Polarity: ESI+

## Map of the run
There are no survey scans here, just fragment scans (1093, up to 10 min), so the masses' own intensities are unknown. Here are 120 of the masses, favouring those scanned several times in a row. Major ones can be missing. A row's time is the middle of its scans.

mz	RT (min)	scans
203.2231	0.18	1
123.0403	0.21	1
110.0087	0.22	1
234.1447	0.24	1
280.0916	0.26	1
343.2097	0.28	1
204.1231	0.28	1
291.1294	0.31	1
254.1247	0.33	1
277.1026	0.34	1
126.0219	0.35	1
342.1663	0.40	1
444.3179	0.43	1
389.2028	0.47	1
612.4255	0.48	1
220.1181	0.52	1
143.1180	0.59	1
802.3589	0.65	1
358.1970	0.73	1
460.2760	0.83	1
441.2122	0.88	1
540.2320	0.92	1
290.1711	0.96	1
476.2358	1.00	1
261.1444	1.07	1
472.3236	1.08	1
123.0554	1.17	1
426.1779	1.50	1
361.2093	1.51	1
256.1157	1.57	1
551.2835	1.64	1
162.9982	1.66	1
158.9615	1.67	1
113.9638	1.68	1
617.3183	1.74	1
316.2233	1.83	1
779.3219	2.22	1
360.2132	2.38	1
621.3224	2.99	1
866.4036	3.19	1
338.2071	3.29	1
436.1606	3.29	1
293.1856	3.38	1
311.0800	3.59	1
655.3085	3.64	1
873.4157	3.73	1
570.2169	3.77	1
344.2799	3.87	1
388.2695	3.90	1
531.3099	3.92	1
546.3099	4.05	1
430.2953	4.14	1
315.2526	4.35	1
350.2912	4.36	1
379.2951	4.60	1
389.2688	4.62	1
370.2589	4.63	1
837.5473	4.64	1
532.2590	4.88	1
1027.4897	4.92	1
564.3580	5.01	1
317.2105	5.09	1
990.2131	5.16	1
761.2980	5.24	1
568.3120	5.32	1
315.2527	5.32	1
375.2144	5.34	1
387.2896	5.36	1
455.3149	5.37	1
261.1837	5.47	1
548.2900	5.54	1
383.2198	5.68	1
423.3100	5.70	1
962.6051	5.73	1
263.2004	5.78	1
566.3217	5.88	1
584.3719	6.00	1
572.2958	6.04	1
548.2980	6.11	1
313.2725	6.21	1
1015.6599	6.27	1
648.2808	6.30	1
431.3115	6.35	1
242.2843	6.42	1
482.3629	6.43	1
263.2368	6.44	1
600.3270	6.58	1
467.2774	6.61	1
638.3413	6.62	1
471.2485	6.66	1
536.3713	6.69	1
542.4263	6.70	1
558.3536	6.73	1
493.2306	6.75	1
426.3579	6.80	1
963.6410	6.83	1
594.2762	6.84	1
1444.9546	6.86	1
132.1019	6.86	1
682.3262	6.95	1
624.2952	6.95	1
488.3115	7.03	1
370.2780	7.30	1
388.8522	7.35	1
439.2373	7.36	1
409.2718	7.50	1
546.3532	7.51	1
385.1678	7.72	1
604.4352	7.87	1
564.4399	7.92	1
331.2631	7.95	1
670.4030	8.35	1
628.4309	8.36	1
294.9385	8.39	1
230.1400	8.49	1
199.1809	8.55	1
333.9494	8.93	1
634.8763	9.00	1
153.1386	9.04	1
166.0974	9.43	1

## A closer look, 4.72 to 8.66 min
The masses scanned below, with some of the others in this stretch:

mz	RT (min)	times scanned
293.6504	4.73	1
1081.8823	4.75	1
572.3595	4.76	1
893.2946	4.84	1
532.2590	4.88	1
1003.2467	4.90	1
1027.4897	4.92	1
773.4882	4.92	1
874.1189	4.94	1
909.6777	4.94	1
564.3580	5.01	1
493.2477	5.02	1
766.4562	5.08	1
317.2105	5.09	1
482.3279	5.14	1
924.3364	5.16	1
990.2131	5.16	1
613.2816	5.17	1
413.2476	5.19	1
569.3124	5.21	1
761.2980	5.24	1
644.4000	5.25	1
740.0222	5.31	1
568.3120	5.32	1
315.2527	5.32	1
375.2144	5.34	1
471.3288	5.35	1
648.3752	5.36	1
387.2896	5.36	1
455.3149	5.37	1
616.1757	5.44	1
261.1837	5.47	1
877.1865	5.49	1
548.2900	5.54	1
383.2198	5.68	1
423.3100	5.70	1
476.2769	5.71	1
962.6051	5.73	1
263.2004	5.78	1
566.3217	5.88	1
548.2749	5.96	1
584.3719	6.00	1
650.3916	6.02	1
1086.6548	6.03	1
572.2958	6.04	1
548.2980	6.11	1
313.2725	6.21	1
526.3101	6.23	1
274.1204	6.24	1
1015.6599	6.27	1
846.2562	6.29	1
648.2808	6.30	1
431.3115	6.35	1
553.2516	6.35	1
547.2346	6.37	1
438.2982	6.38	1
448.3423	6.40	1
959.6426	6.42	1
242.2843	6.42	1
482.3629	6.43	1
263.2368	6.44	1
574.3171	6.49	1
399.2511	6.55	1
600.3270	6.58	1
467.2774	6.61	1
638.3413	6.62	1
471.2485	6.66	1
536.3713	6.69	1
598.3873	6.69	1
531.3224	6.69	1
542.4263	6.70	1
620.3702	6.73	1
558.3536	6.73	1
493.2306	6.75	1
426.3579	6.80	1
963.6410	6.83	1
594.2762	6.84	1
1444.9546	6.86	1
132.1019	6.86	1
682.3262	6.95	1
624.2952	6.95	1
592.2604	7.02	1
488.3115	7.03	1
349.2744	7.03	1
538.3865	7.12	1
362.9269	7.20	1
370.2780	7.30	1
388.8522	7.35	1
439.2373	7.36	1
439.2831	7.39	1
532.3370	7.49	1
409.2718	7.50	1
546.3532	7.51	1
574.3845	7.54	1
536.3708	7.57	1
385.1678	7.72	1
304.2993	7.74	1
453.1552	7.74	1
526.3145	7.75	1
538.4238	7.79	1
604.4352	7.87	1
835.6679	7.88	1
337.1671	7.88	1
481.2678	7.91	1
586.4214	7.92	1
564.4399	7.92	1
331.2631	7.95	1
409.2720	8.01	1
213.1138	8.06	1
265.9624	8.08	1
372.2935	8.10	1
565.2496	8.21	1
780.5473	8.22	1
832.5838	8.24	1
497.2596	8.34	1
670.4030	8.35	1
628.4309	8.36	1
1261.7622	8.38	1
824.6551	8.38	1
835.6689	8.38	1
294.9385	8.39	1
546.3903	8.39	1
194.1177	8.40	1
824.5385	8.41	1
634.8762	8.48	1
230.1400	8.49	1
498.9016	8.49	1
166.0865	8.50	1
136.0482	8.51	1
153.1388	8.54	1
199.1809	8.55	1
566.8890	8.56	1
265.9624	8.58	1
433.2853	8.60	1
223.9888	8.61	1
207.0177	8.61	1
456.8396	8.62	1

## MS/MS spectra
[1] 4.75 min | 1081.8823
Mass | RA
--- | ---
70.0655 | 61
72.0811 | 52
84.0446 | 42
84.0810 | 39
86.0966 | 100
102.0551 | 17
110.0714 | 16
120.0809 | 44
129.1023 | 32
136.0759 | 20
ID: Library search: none. No confident formula. By mass alone: 136.0759 C8H10NO+, 129.1023 C6H13N2O+, 120.0809 C8H10N+, 110.0714 C5H8N3+, 102.0551 C4H8NO2+, 86.0966 C5H12N+, 84.0810 C5H10N+, 84.0446 C4H6NO+, 72.0811 C4H10N+, 70.0655 C4H8N+.

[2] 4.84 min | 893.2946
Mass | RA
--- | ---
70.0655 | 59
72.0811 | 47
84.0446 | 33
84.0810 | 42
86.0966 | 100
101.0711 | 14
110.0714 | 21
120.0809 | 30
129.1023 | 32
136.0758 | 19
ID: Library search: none. No confident formula. By mass alone: 136.0758 C8H10NO+, 129.1023 C6H13N2O+, 120.0809 C8H10N+, 110.0714 C5H8N3+, 101.0711 C4H9N2O+, 86.0966 C5H12N+, 84.0810 C5H10N+, 84.0446 C4H6NO+, 72.0811 C4H10N+, 70.0655 C4H8N+.

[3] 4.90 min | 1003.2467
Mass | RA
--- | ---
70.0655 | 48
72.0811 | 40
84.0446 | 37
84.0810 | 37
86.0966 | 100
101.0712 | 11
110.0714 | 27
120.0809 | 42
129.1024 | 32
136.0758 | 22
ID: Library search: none. No confident formula. By mass alone: 136.0758 C8H10NO+, 129.1024 C6H13N2O+, 120.0809 C8H10N+, 110.0714 C5H8N3+, 101.0712 C4H9N2O+, 86.0966 C5H12N+, 84.0810 C5H10N+, 84.0446 C4H6NO+, 72.0811 C4H10N+, 70.0655 C4H8N+.

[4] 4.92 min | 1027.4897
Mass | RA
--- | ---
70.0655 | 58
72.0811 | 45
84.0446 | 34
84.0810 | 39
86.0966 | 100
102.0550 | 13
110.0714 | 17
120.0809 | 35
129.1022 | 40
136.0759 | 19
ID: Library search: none. No confident formula. By mass alone: 136.0759 C8H10NO+, 120.0809 C8H10N+, 110.0714 C5H8N3+, 102.0550 C4H8NO2+, 86.0966 C5H12N+, 84.0810 C5H10N+, 84.0446 C4H6NO+, 72.0811 C4H10N+, 70.0655 C4H8N+.

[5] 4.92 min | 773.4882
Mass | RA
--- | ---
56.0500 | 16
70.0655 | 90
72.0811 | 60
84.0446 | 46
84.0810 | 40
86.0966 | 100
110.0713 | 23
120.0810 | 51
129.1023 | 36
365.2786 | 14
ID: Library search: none. No confident formula. By mass alone: 129.1023 C6H13N2O+, 120.0810 C8H10N+, 110.0713 C5H8N3+, 86.0966 C5H12N+, 84.0810 C5H10N+, 84.0446 C4H6NO+, 72.0811 C4H10N+, 70.0655 C4H8N+, 56.0500 C3H6N+.

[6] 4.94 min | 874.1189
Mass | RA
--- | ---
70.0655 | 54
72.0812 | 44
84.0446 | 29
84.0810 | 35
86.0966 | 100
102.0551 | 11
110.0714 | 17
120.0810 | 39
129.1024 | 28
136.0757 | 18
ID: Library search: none. No confident formula. By mass alone: 136.0757 C8H10NO+, 129.1024 C6H13N2O+, 120.0810 C8H10N+, 110.0714 C5H8N3+, 102.0551 C4H8NO2+, 86.0966 C5H12N+, 84.0810 C5H10N+, 84.0446 C4H6NO+, 72.0812 C4H10N+, 70.0655 C4H8N+.

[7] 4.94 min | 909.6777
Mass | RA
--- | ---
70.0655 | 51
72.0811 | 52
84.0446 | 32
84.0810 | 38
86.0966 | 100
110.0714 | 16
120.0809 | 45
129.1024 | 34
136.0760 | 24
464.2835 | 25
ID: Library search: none. No confident formula. By mass alone: 136.0760 C8H10NO+, 129.1024 C6H13N2O+, 120.0809 C8H10N+, 110.0714 C5H8N3+, 86.0966 C5H12N+, 84.0810 C5H10N+, 84.0446 C4H6NO+, 72.0811 C4H10N+, 70.0655 C4H8N+.

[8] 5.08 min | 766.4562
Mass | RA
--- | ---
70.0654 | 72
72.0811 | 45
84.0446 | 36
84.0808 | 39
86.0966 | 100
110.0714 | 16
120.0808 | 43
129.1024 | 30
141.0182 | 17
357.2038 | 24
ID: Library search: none. No confident formula. By mass alone: 129.1024 C6H13N2O+, 120.0808 C8H10N+, 110.0714 C5H8N3+, 86.0966 C5H12N+, 84.0808 C5H10N+, 84.0446 C4H6NO+, 72.0811 C4H10N+, 70.0654 C4H8N+.

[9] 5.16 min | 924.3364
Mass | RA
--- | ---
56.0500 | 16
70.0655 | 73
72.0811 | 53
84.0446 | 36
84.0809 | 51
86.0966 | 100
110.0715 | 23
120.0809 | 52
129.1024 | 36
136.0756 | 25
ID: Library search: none. No confident formula. By mass alone: 129.1024 C6H13N2O+, 120.0809 C8H10N+, 110.0715 C5H8N3+, 86.0966 C5H12N+, 84.0809 C5H10N+, 84.0446 C4H6NO+, 72.0811 C4H10N+, 70.0655 C4H8N+, 56.0500 C3H6N+.

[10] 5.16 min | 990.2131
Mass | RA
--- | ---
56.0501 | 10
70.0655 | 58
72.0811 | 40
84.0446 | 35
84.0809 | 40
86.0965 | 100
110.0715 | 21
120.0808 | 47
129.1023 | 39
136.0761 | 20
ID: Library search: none. No confident formula. By mass alone: 136.0761 C8H10NO+, 129.1023 C6H13N2O+, 120.0808 C8H10N+, 110.0715 C5H8N3+, 86.0965 C5H12N+, 84.0809 C5H10N+, 84.0446 C4H6NO+, 72.0811 C4H10N+, 70.0655 C4H8N+, 56.0501 C3H6N+.

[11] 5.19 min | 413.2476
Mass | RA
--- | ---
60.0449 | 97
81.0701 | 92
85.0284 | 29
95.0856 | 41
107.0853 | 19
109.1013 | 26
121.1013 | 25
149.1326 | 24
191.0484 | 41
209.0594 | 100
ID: Likely formula C21H36N2O4S ([M+H]+, ion C21H37N2O4S+). A better scan would help confirm this.
Candidates for C21H36N2O4S [M+H]+, with the chance of each: CC(C)=CCCC(C)=CCCC(C)=CCSCC(NC(=O)C(N)CO)C(=O)O (in silico): 0.17 | none of these: 0.83
Peak assignments: 60.0449 C2H6NO+ | 81.0701 C6H9+ | 85.0284 C4H5O2+ | 95.0856 C7H11+ | 107.0853 C8H11+ | 109.1013 C8H13+ | 121.1013 C9H13+ | 149.1326 C11H17+

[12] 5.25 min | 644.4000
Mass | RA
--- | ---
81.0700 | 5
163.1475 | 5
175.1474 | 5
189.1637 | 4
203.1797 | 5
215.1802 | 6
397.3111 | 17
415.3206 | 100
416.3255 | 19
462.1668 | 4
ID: Likely formula C33H54O11 ([M+NH4]+, ion C33H58NO11+). Likely class: Steroids and steroid derivatives.
Peak assignments: 81.0700 C6H9+ | 163.1475 C12H19+ | 175.1474 C13H19+ | 203.1797 C15H23+ | 215.1802 C16H23+ | 415.3206 C27H43O3+

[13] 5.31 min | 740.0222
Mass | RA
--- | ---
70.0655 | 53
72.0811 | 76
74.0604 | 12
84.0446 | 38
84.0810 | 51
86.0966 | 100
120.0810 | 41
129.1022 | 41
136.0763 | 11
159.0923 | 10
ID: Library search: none. No confident formula. By mass alone: 159.0923 C10H11N2+, 136.0763 C8H10NO+, 120.0810 C8H10N+, 86.0966 C5H12N+, 84.0810 C5H10N+, 84.0446 C4H6NO+, 74.0604 C3H8NO+, 72.0811 C4H10N+, 70.0655 C4H8N+.

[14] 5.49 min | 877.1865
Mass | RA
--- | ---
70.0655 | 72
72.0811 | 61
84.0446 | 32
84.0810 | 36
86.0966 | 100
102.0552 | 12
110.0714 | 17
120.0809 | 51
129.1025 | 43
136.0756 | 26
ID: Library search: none. No confident formula. By mass alone: 129.1025 C6H13N2O+, 120.0809 C8H10N+, 110.0714 C5H8N3+, 102.0552 C4H8NO2+, 86.0966 C5H12N+, 84.0810 C5H10N+, 84.0446 C4H6NO+, 72.0811 C4H10N+, 70.0655 C4H8N+.

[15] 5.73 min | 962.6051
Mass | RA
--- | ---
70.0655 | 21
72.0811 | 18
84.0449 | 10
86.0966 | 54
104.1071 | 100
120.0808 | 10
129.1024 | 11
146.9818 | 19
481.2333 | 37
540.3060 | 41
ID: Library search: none. No confident formula. By mass alone: 129.1024 C6H13N2O+, 120.0808 C8H10N+, 104.1071 C5H14NO+, 86.0966 C5H12N+, 84.0449 C4H6NO+, 72.0811 C4H10N+, 70.0655 C4H8N+.

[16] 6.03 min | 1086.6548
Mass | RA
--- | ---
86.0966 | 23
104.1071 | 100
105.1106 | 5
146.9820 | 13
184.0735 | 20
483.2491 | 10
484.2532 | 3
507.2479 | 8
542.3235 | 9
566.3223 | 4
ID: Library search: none. No confident formula. By mass alone: 104.1071 C5H14NO+, 86.0966 C5H12N+.

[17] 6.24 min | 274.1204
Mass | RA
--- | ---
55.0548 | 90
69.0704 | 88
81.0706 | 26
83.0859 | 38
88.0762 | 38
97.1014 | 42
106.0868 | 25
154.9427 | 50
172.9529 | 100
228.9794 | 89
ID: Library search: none. No confident formula. By mass alone: 106.0868 C4H12NO2+, 97.1014 C7H13+, 88.0762 C4H10NO+, 83.0859 C6H11+, 81.0706 C6H9+, 69.0704 C5H9+, 55.0548 C4H7+.

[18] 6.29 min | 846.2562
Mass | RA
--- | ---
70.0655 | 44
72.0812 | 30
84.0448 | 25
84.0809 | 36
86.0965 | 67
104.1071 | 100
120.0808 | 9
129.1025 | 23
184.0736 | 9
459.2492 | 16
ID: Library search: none. No confident formula. By mass alone: 129.1025 C6H13N2O+, 120.0808 C8H10N+, 104.1071 C5H14NO+, 86.0965 C5H12N+, 84.0809 C5H10N+, 84.0448 C4H6NO+, 72.0812 C4H10N+, 70.0655 C4H8N+.

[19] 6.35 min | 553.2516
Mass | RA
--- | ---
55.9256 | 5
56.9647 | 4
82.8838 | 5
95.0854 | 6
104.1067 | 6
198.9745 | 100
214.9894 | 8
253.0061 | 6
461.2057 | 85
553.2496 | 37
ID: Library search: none. No confident formula. By mass alone: 104.1067 C5H14NO+, 95.0854 C7H11+.

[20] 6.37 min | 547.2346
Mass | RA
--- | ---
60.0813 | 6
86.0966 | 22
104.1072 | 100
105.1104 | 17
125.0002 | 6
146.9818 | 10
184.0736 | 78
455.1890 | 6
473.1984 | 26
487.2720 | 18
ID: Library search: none. No confident formula. By mass alone: 104.1072 C5H14NO+, 86.0966 C5H12N+, 60.0813 C3H10N+.

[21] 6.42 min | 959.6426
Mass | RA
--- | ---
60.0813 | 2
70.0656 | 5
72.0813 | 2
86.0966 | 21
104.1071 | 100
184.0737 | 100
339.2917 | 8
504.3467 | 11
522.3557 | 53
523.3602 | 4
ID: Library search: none. No confident formula. By mass alone: 104.1071 C5H14NO+, 86.0966 C5H12N+.

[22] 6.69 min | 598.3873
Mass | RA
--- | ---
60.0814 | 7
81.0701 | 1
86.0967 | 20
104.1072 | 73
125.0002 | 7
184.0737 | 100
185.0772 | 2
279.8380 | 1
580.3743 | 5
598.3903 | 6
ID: [M+H]+ of LPC 24:5, C32H56NO7P (rule-based lipid annotation).
Peak assignments: 60.0814 C3H10N+ | 86.0967 C5H12N+ | 104.1072 C5H14NO+ | 125.0002 C2H6O4P+ | 184.0737 C5H15NO4P+ | 580.3743 C32H55NO6P+ loss of H2O | 598.3903 precursor

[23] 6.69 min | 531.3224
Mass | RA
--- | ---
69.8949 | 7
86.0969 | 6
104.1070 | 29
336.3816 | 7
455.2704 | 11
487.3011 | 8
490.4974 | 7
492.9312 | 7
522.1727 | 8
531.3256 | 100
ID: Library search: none. No confident formula. By mass alone: 104.1070 C5H14NO+, 86.0969 C5H12N+.

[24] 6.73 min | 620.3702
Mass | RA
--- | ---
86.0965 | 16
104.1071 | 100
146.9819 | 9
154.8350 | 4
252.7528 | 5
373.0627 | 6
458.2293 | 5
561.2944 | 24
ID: Appears at about the same time as scan 22, and together they fit one molecule, C32H56NO7P, as [M+H]+ there and [M+Na]+ here. A weak lead: LPC 24:5, C32H56NO7P, [M+Na]+.
Peak assignments: 86.0965 C5H12N+ | 104.1071 C5H14NO+ | 146.9819 C2H5NaO4P+ | 561.2944 C29H47NaO7P+ loss of C3H9N

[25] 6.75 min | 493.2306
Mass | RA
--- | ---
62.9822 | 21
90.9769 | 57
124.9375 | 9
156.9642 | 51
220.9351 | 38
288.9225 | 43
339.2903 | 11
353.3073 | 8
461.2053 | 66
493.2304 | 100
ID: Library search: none. No confident formula. Mass differences fit CH4O to 461.2053.

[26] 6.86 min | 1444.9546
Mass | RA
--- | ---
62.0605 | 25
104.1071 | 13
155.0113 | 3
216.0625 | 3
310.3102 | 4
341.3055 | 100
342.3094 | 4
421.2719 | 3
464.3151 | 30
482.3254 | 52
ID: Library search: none. No confident formula. By mass alone: 104.1071 C5H14NO+, 62.0605 C2H8NO+.

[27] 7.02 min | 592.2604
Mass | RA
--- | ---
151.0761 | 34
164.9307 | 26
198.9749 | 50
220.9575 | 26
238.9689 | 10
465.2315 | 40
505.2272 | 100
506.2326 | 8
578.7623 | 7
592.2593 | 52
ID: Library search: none. No confident formula. By mass alone: 151.0761 C9H11O2+.

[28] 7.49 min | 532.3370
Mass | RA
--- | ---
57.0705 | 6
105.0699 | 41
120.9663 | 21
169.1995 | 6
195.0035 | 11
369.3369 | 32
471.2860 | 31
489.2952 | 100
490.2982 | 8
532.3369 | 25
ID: A weak lead: LPE 20:0, C25H52NO7P, [M+Na]+.
Peak assignments: 57.0705 C4H9+ | 105.0699 C8H9+ | 195.0035 C3H9NaO6P+ | 369.3369 C23H45O3+ | 471.2860 C23H45NaO6P+ loss of C2H7NO | 489.2952 C23H47NaO7P+ loss of C2H5N | 532.3369 precursor

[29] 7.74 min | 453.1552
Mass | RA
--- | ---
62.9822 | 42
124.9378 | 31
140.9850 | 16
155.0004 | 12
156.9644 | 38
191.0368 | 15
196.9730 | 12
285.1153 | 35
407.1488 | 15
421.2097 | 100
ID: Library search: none. No confident formula. Mass differences fit CH2O2 to 407.1488.

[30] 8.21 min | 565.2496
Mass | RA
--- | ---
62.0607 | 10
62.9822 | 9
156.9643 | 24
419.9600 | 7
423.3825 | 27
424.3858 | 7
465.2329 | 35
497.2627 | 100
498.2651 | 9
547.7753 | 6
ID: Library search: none. No confident formula. By mass alone: 62.0607 C2H8NO+.

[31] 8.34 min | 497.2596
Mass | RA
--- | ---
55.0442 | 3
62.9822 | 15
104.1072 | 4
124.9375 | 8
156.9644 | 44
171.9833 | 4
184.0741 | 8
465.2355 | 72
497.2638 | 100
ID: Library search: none. No confident formula. Mass differences fit CH4O to 465.2355. By mass alone: 104.1072 C5H14NO+.

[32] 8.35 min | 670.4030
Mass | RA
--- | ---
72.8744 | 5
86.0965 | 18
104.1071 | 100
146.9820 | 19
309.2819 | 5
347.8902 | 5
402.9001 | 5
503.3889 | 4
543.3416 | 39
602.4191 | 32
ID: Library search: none. No confident formula. By mass alone: 104.1071 C5H14NO+, 86.0965 C5H12N+.

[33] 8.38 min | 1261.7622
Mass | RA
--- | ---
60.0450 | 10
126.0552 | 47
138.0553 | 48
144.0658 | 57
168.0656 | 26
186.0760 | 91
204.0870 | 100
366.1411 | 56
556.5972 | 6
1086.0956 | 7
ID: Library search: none. No confident formula. By mass alone: 144.0658 C6H10NO3+, 138.0553 C7H8NO2+, 126.0552 C6H8NO2+, 60.0450 C2H6NO+.

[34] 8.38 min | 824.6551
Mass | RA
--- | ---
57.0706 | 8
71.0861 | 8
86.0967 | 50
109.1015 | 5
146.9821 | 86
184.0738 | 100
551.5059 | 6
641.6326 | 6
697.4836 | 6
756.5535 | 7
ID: Likely formula C48H90NO7P ([M+H]+, ion C48H91NO7P+). Likely class: Glycerophospholipids. A better scan would help confirm this.
Peak assignments: 57.0706 C4H9+ | 71.0861 C5H11+ | 86.0967 C5H12N+ | 109.1015 C8H13+ | 184.0738 C5H15NO4P+ | 551.5059 C35H67O4+

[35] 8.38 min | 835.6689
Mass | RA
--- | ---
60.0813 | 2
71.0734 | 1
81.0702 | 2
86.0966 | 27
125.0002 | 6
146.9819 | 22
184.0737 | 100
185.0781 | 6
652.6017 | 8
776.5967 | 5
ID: Ion formula probably C47H93N2NaO6P+.
Peak assignments: 86.0966 C5H12N+ | 146.9819 C2H5NaO4P+ | 776.5967 C44H84NNaO6P+ loss of C3H9N

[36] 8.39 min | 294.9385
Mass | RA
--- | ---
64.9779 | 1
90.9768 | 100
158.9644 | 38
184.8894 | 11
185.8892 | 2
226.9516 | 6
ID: Reads as salt cluster ion.

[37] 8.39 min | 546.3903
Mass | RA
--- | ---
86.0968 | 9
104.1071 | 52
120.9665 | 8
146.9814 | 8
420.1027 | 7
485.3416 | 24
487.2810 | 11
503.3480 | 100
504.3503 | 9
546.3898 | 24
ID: A weak lead: LPE O-22:0, C27H58NO6P, [M+Na]+. Another ion of the same compound would help confirm this.
Peak assignments: 86.0968 C5H12N+ | 104.1071 C5H14NO+ | 146.9814 C2H5NaO4P+ | 503.3480 C25H53NaO6P+ loss of C2H5N | 546.3898 precursor

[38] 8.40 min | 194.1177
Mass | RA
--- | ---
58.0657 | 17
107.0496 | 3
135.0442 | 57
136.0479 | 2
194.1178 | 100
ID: [M]+ of C11H16NO2; best candidate, uncertain: (4-carboxyphenyl)methyl-trimethylazanium, C[N+](C)(C)Cc1ccc(C(=O)O)cc1.
Candidates for C11H16NO2 [M]+, with the chance of each: (4-carboxyphenyl)methyl-trimethylazanium, C[N+](C)(C)Cc1ccc(C(=O)O)cc1: 0.58 | (3-carboxyphenyl)methyl-trimethylazanium, C[N+](C)(C)Cc1cccc(C(=O)O)c1: 0.06 | none of these: 0.36
Peak assignments: 58.0657 C3H8N+ | 107.0496 C7H7O+ loss of C4H9NO | 135.0442 C8H7O2+ loss of C3H9N | 194.1178 precursor

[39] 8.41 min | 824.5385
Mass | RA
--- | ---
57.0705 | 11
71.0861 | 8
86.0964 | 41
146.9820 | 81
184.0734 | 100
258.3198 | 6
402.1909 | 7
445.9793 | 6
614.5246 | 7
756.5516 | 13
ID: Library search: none. No confident formula. By mass alone: 86.0964 C5H12N+, 71.0861 C5H11+, 57.0705 C4H9+.

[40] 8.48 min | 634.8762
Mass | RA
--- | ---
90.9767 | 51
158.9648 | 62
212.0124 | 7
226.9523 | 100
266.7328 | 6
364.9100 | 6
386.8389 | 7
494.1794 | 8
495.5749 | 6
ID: Reads as salt cluster ion.

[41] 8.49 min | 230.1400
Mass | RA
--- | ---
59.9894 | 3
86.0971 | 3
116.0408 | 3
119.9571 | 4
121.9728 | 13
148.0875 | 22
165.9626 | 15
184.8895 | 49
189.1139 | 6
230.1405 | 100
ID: Ion formula probably C12H16N5+. Another ion of the same compound would help confirm this.

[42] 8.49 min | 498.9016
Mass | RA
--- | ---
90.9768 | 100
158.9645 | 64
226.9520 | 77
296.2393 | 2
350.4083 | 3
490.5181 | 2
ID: Reads as salt cluster ion.

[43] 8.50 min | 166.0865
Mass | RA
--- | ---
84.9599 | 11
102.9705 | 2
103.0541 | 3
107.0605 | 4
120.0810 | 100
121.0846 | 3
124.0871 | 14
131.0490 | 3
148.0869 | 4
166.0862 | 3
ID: [M+H]+ of C9H11NO2; best candidate, uncertain: Phenylalanine, NC(Cc1ccccc1)C(=O)O. Likely class: Carboxylic acids and derivatives.
Candidates for C9H11NO2 [M+H]+, with the chance of each: Phenylalanine, NC(Cc1ccccc1)C(=O)O: 0.67 | none of these: 0.33
Peak assignments: 120.0810 C8H10N+ loss of CH2O2 | 166.0862 precursor

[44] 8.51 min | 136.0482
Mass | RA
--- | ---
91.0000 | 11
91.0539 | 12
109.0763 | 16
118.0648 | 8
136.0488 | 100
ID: Ion formula probably C4H7N3NaO+. Another ion of the same compound would help confirm this.

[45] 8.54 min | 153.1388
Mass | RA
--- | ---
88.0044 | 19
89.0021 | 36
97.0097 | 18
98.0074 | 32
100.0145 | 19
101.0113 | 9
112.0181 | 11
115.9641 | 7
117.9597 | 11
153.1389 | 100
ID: Composition C9H17N2+; not identified further. Another ion of the same compound would help confirm this. Some main peaks are unassigned, so the spectrum may be mixed.

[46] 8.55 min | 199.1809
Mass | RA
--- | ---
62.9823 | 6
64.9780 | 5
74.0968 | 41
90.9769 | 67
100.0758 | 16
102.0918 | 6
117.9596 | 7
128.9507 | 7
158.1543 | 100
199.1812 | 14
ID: Ion formula probably C11H23N2O+.
Peak assignments: 74.0968 C4H12N+ | 100.0758 C5H10NO+ loss of C6H13N | 102.0918 C5H12NO+ loss of C6H11N | 158.1543 C9H20NO+ loss of C2H3N | 199.1812 precursor

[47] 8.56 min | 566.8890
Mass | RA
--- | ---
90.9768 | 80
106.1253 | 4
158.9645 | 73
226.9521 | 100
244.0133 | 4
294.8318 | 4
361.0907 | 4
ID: Reads as salt cluster ion.

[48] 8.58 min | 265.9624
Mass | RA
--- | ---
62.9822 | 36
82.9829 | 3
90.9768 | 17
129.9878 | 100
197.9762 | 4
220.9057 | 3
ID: Reads as inorganic or metal-containing ion.

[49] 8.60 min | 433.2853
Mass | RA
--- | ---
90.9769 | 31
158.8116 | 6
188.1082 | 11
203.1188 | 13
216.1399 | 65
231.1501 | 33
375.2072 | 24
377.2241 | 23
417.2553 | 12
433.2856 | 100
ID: Composition C28H37N2O2+; not identified further. Likely class: Quinolines and derivatives.
Peak assignments: 188.1082 C12H14NO+ | 203.1188 C12H15N2O+ | 231.1501 C14H19N2O+ | 375.2072 C24H27N2O2+ loss of C4H10 | 377.2241 C24H29N2O2+ loss of C4H8 | 417.2553 C27H33N2O2+ loss of CH4 | 433.2856 precursor

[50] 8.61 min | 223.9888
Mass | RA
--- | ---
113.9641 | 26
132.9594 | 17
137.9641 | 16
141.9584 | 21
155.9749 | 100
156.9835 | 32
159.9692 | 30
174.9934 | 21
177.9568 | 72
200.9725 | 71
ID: Reads as inorganic or metal-containing ion.

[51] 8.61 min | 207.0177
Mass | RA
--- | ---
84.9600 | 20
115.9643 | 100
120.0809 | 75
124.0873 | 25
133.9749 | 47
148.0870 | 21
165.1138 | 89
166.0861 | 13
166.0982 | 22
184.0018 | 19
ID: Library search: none. No confident formula.

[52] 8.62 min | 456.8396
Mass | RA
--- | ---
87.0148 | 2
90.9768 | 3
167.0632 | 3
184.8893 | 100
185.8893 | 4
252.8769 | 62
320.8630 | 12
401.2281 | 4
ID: Reads as inorganic or metal-containing ion.

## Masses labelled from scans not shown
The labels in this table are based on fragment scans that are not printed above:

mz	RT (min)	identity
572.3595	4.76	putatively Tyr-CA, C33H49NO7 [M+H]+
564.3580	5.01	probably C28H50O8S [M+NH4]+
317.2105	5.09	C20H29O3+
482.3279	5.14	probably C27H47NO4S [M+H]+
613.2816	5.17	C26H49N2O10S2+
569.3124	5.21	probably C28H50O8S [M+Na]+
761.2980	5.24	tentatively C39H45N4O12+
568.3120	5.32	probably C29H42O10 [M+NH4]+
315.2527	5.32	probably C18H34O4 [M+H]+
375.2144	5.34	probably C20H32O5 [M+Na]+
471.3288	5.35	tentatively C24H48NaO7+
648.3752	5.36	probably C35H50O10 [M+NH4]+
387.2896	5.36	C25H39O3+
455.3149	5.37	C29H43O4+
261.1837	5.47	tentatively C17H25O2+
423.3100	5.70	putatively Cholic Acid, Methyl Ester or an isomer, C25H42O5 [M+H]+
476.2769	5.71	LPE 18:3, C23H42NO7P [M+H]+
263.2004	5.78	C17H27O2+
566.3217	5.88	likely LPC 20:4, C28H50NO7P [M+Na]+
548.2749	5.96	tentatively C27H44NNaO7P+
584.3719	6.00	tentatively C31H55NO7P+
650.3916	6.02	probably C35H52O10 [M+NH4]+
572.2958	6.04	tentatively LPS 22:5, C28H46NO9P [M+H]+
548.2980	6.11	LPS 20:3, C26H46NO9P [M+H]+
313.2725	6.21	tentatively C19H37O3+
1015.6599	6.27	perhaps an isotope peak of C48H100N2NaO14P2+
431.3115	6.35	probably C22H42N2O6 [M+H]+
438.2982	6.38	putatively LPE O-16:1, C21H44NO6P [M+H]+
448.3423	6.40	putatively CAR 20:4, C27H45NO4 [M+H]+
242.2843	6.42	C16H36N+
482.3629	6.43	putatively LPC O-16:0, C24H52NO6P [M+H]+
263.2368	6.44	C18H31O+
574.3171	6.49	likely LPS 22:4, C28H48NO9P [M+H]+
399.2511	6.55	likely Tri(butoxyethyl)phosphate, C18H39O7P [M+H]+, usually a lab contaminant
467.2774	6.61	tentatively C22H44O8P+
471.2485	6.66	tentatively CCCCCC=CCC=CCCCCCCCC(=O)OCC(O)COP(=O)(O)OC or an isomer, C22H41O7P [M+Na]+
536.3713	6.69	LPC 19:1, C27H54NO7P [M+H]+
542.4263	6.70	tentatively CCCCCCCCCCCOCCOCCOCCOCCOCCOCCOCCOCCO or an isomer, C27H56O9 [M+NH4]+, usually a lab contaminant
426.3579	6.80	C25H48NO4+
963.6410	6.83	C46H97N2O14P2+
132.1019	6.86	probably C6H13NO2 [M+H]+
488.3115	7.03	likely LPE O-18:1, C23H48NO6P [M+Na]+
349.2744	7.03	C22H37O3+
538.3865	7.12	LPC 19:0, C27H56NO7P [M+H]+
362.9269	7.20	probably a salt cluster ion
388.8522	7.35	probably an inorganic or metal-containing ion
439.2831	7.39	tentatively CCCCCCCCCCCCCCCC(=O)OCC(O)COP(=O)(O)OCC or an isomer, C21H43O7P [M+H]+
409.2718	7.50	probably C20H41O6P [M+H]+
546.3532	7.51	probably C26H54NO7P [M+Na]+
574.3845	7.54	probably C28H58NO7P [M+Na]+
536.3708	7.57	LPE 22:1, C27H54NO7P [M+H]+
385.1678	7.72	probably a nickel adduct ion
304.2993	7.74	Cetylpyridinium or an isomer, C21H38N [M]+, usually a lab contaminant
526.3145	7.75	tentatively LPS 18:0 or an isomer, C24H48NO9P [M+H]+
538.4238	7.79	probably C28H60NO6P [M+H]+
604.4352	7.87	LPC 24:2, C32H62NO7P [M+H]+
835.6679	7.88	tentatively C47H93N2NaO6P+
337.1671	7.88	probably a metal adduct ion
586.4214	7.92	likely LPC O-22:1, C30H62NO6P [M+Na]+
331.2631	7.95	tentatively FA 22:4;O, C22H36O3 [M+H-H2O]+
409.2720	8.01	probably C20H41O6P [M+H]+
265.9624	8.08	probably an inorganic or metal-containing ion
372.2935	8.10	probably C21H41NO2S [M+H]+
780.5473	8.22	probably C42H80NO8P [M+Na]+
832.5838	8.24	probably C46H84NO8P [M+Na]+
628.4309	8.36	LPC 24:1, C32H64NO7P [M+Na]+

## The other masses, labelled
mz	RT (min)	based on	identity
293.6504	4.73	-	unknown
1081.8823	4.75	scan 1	unknown
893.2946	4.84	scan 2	unknown
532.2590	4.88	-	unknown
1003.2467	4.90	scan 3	unknown
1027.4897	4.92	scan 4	unknown
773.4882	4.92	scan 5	unknown
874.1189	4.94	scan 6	unknown
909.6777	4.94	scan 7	unknown
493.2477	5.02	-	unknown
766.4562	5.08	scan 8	unknown
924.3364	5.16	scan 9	unknown
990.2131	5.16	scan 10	unknown
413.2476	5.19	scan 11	probably C21H36N2O4S [M+H]+
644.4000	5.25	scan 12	probably C33H54O11 [M+NH4]+
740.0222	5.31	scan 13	unknown
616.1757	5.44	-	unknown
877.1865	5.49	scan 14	unknown
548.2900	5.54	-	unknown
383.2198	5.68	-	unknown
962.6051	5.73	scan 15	unknown
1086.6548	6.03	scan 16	unknown
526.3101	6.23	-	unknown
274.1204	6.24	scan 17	unknown
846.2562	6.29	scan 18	unknown
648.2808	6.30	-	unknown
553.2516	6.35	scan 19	unknown
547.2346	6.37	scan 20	unknown
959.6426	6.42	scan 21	unknown
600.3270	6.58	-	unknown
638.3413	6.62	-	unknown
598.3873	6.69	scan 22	LPC 24:5, C32H56NO7P [M+H]+
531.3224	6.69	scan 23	unknown
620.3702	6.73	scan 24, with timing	probably [M+Na]+ of the molecule that gives 598.3873 (LPC 24:5)
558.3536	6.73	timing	probably [M+Na]+ of the molecule that gives 536.3713 (LPC 19:1)
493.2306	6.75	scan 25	unknown
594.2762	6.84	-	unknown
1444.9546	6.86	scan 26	unknown
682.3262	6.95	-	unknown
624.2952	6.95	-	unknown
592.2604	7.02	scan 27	unknown
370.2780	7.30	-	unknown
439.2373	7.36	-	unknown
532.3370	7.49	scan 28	tentatively LPE 20:0, C25H52NO7P [M+Na]+
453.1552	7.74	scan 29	unknown
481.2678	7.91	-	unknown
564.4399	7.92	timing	probably [M+H]+ of the molecule that gives 586.4214 (likely LPC O-22:1)
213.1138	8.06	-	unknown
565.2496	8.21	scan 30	unknown
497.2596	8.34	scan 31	unknown
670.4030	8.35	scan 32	unknown
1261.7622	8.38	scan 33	unknown
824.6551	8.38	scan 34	probably C48H90NO7P [M+H]+
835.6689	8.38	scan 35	tentatively C47H93N2NaO6P+
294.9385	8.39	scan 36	probably a salt cluster ion
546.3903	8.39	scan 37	tentatively LPE O-22:0, C27H58NO6P [M+Na]+
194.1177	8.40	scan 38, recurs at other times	tentatively (4-carboxyphenyl)methyl-trimethylazanium, C11H16NO2 [M]+, usually a lab contaminant (perhaps background, or a peak's tail)
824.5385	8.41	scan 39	unknown
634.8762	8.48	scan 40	probably a salt cluster ion
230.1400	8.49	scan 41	tentatively C12H16N5+
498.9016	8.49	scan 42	probably a salt cluster ion
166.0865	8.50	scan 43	tentatively Phenylalanine, C9H11NO2 [M+H]+
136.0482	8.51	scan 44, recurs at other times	tentatively C4H7N3NaO+ (perhaps background, or a peak's tail)
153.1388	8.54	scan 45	probably C9H17N2+ (the spectrum may be mixed)
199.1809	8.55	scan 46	tentatively C11H23N2O+
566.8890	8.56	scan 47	probably a salt cluster ion
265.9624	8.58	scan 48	probably an inorganic or metal-containing ion
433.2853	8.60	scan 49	C28H37N2O2+
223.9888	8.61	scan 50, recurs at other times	probably an inorganic or metal-containing ion (perhaps background, or a peak's tail)
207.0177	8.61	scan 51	unknown
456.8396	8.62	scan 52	probably an inorganic or metal-containing ion

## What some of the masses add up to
- At 6.69 min, 2 masses probably come from one molecule, LPC 19:1 (C27H54NO7P): 536.3713 [M+H]+ and 558.3536 [M+Na]+.
- At 6.69 min, 2 masses probably come from one molecule, LPC 24:5 (C32H56NO7P): 598.3873 [M+H]+ and 620.3702 [M+Na]+.
- At 7.92 min, 2 masses probably come from one molecule, likely LPC O-22:1 (C30H62NO6P): 586.4214 [M+Na]+ and 564.4399 [M+H]+.